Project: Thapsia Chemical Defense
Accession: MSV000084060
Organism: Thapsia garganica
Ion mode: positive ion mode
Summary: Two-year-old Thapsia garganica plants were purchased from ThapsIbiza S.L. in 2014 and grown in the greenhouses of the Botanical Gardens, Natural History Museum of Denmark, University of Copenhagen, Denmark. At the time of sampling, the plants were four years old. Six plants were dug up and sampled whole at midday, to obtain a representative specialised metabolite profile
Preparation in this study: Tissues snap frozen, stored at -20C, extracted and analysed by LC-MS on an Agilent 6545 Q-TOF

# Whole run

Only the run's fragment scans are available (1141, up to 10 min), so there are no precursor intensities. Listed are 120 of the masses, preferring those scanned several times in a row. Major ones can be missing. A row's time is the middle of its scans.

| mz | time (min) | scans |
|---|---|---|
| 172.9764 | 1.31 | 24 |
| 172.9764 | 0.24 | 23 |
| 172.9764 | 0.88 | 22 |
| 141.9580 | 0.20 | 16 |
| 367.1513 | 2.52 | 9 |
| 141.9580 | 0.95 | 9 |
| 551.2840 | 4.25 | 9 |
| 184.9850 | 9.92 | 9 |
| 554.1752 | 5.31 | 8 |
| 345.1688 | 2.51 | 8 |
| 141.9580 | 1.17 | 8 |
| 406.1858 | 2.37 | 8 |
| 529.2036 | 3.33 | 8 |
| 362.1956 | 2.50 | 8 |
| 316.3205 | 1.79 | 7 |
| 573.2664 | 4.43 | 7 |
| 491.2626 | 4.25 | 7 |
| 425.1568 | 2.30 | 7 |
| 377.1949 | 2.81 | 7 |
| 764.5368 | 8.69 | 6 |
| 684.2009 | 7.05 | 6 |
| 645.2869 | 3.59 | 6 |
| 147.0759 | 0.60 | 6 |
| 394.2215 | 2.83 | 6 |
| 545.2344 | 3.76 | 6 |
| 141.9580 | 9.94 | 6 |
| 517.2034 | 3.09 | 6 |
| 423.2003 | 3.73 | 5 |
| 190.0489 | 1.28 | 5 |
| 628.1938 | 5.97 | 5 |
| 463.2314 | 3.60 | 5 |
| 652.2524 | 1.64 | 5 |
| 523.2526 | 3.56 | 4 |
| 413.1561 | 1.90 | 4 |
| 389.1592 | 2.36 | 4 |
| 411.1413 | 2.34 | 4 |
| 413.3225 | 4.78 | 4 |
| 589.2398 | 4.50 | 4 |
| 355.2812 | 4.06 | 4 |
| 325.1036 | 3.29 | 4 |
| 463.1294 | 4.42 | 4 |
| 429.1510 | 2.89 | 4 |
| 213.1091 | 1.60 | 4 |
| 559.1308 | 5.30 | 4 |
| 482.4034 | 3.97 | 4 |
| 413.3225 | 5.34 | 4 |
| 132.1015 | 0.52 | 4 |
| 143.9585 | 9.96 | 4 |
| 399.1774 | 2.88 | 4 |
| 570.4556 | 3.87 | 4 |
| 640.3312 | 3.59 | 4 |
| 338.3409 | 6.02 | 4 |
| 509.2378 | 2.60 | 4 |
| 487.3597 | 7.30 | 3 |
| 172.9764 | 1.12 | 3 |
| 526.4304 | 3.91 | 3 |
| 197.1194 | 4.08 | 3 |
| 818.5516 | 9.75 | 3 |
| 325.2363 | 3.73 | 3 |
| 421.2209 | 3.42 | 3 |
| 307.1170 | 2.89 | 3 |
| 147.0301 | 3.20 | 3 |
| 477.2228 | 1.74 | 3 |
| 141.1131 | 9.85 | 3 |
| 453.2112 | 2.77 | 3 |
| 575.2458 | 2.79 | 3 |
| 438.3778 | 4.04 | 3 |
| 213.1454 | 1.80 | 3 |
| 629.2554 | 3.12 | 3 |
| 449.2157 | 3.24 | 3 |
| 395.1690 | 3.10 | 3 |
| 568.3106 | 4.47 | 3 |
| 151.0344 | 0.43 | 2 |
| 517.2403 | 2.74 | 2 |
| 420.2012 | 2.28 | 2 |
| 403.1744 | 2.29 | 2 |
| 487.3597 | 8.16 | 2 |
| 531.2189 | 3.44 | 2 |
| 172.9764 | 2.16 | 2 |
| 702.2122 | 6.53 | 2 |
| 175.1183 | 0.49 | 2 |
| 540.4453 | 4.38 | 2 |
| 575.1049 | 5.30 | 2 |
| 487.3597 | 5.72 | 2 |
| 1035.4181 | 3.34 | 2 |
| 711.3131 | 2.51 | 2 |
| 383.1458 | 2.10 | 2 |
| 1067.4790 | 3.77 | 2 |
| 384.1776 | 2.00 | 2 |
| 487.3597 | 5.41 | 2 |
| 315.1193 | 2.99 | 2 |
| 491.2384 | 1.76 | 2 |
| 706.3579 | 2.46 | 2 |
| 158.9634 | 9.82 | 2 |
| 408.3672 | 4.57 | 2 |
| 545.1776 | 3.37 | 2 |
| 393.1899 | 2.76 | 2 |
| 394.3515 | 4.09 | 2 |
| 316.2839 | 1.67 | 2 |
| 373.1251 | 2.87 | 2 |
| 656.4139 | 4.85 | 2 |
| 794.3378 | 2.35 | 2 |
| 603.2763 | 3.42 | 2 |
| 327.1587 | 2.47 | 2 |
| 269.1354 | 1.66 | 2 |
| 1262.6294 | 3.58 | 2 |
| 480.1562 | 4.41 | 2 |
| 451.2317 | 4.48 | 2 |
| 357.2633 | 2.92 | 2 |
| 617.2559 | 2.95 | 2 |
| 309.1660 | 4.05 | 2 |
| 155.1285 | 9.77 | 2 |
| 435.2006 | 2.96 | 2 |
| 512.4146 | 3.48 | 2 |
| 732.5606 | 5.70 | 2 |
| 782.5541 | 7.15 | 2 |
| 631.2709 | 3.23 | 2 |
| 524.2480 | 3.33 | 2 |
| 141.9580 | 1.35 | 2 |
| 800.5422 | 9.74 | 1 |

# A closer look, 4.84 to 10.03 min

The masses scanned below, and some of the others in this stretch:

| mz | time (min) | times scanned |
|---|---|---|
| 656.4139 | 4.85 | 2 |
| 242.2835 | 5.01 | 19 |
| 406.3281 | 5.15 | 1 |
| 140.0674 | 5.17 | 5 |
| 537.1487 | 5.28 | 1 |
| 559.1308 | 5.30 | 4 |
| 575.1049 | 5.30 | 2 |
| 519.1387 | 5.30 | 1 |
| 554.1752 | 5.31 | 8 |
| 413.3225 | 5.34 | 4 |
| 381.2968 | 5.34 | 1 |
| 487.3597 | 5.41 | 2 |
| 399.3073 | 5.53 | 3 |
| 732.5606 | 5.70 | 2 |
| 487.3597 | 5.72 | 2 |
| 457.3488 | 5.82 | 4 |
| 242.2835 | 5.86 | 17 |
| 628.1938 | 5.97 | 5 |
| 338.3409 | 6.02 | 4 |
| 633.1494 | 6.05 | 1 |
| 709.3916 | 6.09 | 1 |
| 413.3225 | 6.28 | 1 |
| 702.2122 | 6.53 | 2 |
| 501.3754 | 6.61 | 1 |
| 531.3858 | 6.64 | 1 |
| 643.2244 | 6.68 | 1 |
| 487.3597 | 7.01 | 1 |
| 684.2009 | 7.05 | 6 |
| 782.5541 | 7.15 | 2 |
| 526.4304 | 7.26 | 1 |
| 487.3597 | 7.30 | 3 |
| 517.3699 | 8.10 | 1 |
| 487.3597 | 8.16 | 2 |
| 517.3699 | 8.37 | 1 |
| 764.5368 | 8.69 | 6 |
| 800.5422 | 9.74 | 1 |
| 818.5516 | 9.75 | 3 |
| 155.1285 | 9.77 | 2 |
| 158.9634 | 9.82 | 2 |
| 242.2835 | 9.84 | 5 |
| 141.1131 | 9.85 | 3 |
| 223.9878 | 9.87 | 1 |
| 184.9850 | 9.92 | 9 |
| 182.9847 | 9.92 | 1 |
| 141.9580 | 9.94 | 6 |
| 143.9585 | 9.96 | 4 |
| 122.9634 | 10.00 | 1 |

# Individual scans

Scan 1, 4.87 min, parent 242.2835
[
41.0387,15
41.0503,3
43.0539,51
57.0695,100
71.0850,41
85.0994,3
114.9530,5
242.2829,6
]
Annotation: Ion formula C16H36N+; adduct and structure open. Confidence 1.00. Class: Organonitrogen compounds.
Peaks: 41.0387 C3H5+; 43.0539 C3H7+; 57.0695 C4H9+; 71.0850 C5H11+; 242.2829 C16H36N+ precursor

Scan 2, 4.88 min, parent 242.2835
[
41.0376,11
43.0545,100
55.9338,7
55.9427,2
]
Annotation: Ion formula C16H36N+; adduct and structure open. Confidence 1.00. Class: Organonitrogen compounds.
Peaks: 41.0376 C3H5+; 43.0545 C3H7+

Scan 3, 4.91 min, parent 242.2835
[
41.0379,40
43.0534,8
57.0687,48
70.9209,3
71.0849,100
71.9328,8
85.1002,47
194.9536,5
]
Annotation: Ion formula C16H36N+; adduct and structure open. Confidence 1.00. Class: Organonitrogen compounds.
Peaks: 41.0379 C3H5+; 43.0534 C3H7+; 57.0687 C4H9+; 71.0849 C5H11+; 85.1002 C6H13+

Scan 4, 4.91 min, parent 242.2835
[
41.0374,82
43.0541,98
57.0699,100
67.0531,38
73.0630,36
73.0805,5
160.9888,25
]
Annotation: Ion formula C16H36N+; adduct and structure open. Confidence 1.00. Class: Organonitrogen compounds.
Peaks: 41.0374 C3H5+; 43.0541 C3H7+; 57.0699 C4H9+

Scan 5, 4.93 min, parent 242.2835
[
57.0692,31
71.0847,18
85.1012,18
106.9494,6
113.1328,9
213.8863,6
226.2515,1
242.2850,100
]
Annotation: Ion formula C16H36N+; adduct and structure open. Confidence 1.00. Class: Organonitrogen compounds.
Peaks: 57.0692 C4H9+; 71.0847 C5H11+; 85.1012 C6H13+; 113.1328 C8H17+; 242.2850 C16H36N+ precursor

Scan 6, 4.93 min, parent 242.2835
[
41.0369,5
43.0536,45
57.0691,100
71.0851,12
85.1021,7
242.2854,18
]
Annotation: Ion formula C16H36N+; adduct and structure open. Confidence 1.00. Class: Organonitrogen compounds.
Peaks: 43.0536 C3H7+; 57.0691 C4H9+; 71.0851 C5H11+; 85.1021 C6H13+; 242.2854 C16H36N+ precursor

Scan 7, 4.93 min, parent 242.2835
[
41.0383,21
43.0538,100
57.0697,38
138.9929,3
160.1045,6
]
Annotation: Ion formula C16H36N+; adduct and structure open. Confidence 1.00. Class: Organonitrogen compounds.
Peaks: 41.0383 C3H5+; 43.0538 C3H7+; 57.0697 C4H9+

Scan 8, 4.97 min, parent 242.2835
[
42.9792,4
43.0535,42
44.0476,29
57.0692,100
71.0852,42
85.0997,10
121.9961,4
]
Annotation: Ion formula C16H36N+; adduct and structure open. Confidence 1.00. Class: Organonitrogen compounds.
Peaks: 43.0535 C3H7+; 57.0692 C4H9+; 71.0852 C5H11+; 85.0997 C6H13+

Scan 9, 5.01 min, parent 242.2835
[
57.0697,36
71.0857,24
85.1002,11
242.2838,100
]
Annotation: Ion formula C16H36N+; adduct and structure open. Confidence 1.00. Class: Organonitrogen compounds.
Peaks: 57.0697 C4H9+; 71.0857 C5H11+; 85.1002 C6H13+; 242.2838 C16H36N+ precursor

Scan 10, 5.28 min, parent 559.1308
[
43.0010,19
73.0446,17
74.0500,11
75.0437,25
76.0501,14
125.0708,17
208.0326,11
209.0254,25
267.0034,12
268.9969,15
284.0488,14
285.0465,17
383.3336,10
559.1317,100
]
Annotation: Small ions: 75.0437 C3H7O2+.

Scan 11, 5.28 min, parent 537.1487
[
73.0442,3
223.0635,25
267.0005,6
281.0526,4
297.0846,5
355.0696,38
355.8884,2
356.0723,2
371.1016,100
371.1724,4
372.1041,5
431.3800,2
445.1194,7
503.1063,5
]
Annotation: Reads as siloxane background ion. Confidence 0.95.

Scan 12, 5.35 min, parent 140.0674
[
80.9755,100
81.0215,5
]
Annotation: Tentative composition C5H11NNaO2+. A better scan would help confirm this. Some main peaks are unassigned, so the spectrum may be mixed.

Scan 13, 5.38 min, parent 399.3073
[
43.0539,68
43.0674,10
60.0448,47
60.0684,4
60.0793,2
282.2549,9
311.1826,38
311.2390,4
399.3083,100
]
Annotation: Tentative composition C21H44NaO5+. A better scan would help confirm this.

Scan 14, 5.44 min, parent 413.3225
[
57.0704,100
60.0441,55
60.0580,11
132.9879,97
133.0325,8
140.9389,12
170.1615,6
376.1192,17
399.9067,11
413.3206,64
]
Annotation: Small ions: 60.0441 C2H6NO+, 57.0704 C4H9+.

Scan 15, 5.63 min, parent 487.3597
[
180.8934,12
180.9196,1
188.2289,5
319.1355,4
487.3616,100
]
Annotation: Tentative composition C25H52NaO7+. A better scan would help confirm this.

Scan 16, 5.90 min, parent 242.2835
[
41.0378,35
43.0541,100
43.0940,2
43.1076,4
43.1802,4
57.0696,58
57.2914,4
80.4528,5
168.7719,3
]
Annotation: Ion formula C16H36N+; adduct and structure open. Confidence 1.00. Class: Organonitrogen compounds.
Peaks: 41.0378 C3H5+; 43.0541 C3H7+; 57.0696 C4H9+

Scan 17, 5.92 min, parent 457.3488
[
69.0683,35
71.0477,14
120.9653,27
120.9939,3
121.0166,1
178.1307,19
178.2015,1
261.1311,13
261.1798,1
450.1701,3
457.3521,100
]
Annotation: Tentative composition C24H50NaO6+. A better scan would help confirm this.

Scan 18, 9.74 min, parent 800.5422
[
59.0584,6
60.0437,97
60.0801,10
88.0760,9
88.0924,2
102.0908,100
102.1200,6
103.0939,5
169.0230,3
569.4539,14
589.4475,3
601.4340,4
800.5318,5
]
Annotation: Small ions: 88.0760 C4H10NO+, 60.0801 C3H10N+, 60.0437 C2H6NO+.

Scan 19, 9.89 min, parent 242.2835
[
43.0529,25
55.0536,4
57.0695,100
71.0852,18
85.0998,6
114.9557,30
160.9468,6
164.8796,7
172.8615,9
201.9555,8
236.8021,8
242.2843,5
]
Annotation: Ion formula C16H36N+; adduct and structure open. Confidence 0.94. Class: Organonitrogen compounds. A better scan would help confirm this.
Peaks: 43.0529 C3H7+; 57.0695 C4H9+; 71.0852 C5H11+; 85.0998 C6H13+; 242.2843 C16H36N+ precursor

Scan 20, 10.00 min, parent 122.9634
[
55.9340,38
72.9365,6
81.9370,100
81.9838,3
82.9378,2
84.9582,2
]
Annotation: Reads as inorganic or metal-containing ion. Confidence 0.80.

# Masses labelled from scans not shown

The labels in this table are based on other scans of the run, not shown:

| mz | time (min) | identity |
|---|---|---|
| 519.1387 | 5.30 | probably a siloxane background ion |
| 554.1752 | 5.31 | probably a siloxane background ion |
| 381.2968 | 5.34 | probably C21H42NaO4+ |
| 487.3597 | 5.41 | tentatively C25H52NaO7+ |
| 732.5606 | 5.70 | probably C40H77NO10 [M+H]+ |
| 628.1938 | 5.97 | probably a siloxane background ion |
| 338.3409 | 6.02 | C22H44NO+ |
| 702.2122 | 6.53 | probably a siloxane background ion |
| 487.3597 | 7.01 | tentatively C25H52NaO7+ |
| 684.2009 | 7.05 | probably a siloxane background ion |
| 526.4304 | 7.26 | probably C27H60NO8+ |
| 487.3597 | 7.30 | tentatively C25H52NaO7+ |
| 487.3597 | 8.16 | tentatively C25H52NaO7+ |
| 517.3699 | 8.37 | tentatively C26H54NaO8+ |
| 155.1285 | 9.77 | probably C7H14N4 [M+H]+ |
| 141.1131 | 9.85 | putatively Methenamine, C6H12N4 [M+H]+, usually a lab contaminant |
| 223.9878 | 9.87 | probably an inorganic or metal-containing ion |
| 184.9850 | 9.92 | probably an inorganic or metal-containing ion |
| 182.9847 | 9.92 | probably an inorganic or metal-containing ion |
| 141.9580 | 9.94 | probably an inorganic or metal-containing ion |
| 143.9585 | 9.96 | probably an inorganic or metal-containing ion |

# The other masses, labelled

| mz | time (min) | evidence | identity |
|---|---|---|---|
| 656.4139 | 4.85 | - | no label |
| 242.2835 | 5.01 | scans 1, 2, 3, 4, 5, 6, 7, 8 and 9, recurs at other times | C16H36N+ (perhaps background, or a peak's tail) |
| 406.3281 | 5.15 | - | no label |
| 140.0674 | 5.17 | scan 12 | tentatively C5H11NNaO2+ (the spectrum may be mixed) |
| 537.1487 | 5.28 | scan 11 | probably a siloxane background ion |
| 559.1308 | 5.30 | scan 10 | no label |
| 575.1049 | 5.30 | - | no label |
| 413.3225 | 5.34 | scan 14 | no label |
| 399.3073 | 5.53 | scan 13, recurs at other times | tentatively C21H44NaO5+ (perhaps background, or a peak's tail) |
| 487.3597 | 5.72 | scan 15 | tentatively C25H52NaO7+ |
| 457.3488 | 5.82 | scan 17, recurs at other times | tentatively C24H50NaO6+ (perhaps background, or a peak's tail) |
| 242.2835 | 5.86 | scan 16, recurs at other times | C16H36N+ (perhaps background, or a peak's tail) |
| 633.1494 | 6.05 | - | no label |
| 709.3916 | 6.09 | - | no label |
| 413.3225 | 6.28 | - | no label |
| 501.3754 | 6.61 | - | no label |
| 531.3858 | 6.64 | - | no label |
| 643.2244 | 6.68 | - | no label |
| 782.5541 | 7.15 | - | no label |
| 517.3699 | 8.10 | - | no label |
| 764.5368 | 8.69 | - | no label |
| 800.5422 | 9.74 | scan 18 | no label |
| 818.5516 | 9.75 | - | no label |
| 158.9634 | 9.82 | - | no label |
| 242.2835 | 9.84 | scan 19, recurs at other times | probably C16H36N+ (perhaps background, or a peak's tail) |
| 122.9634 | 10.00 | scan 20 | probably an inorganic or metal-containing ion |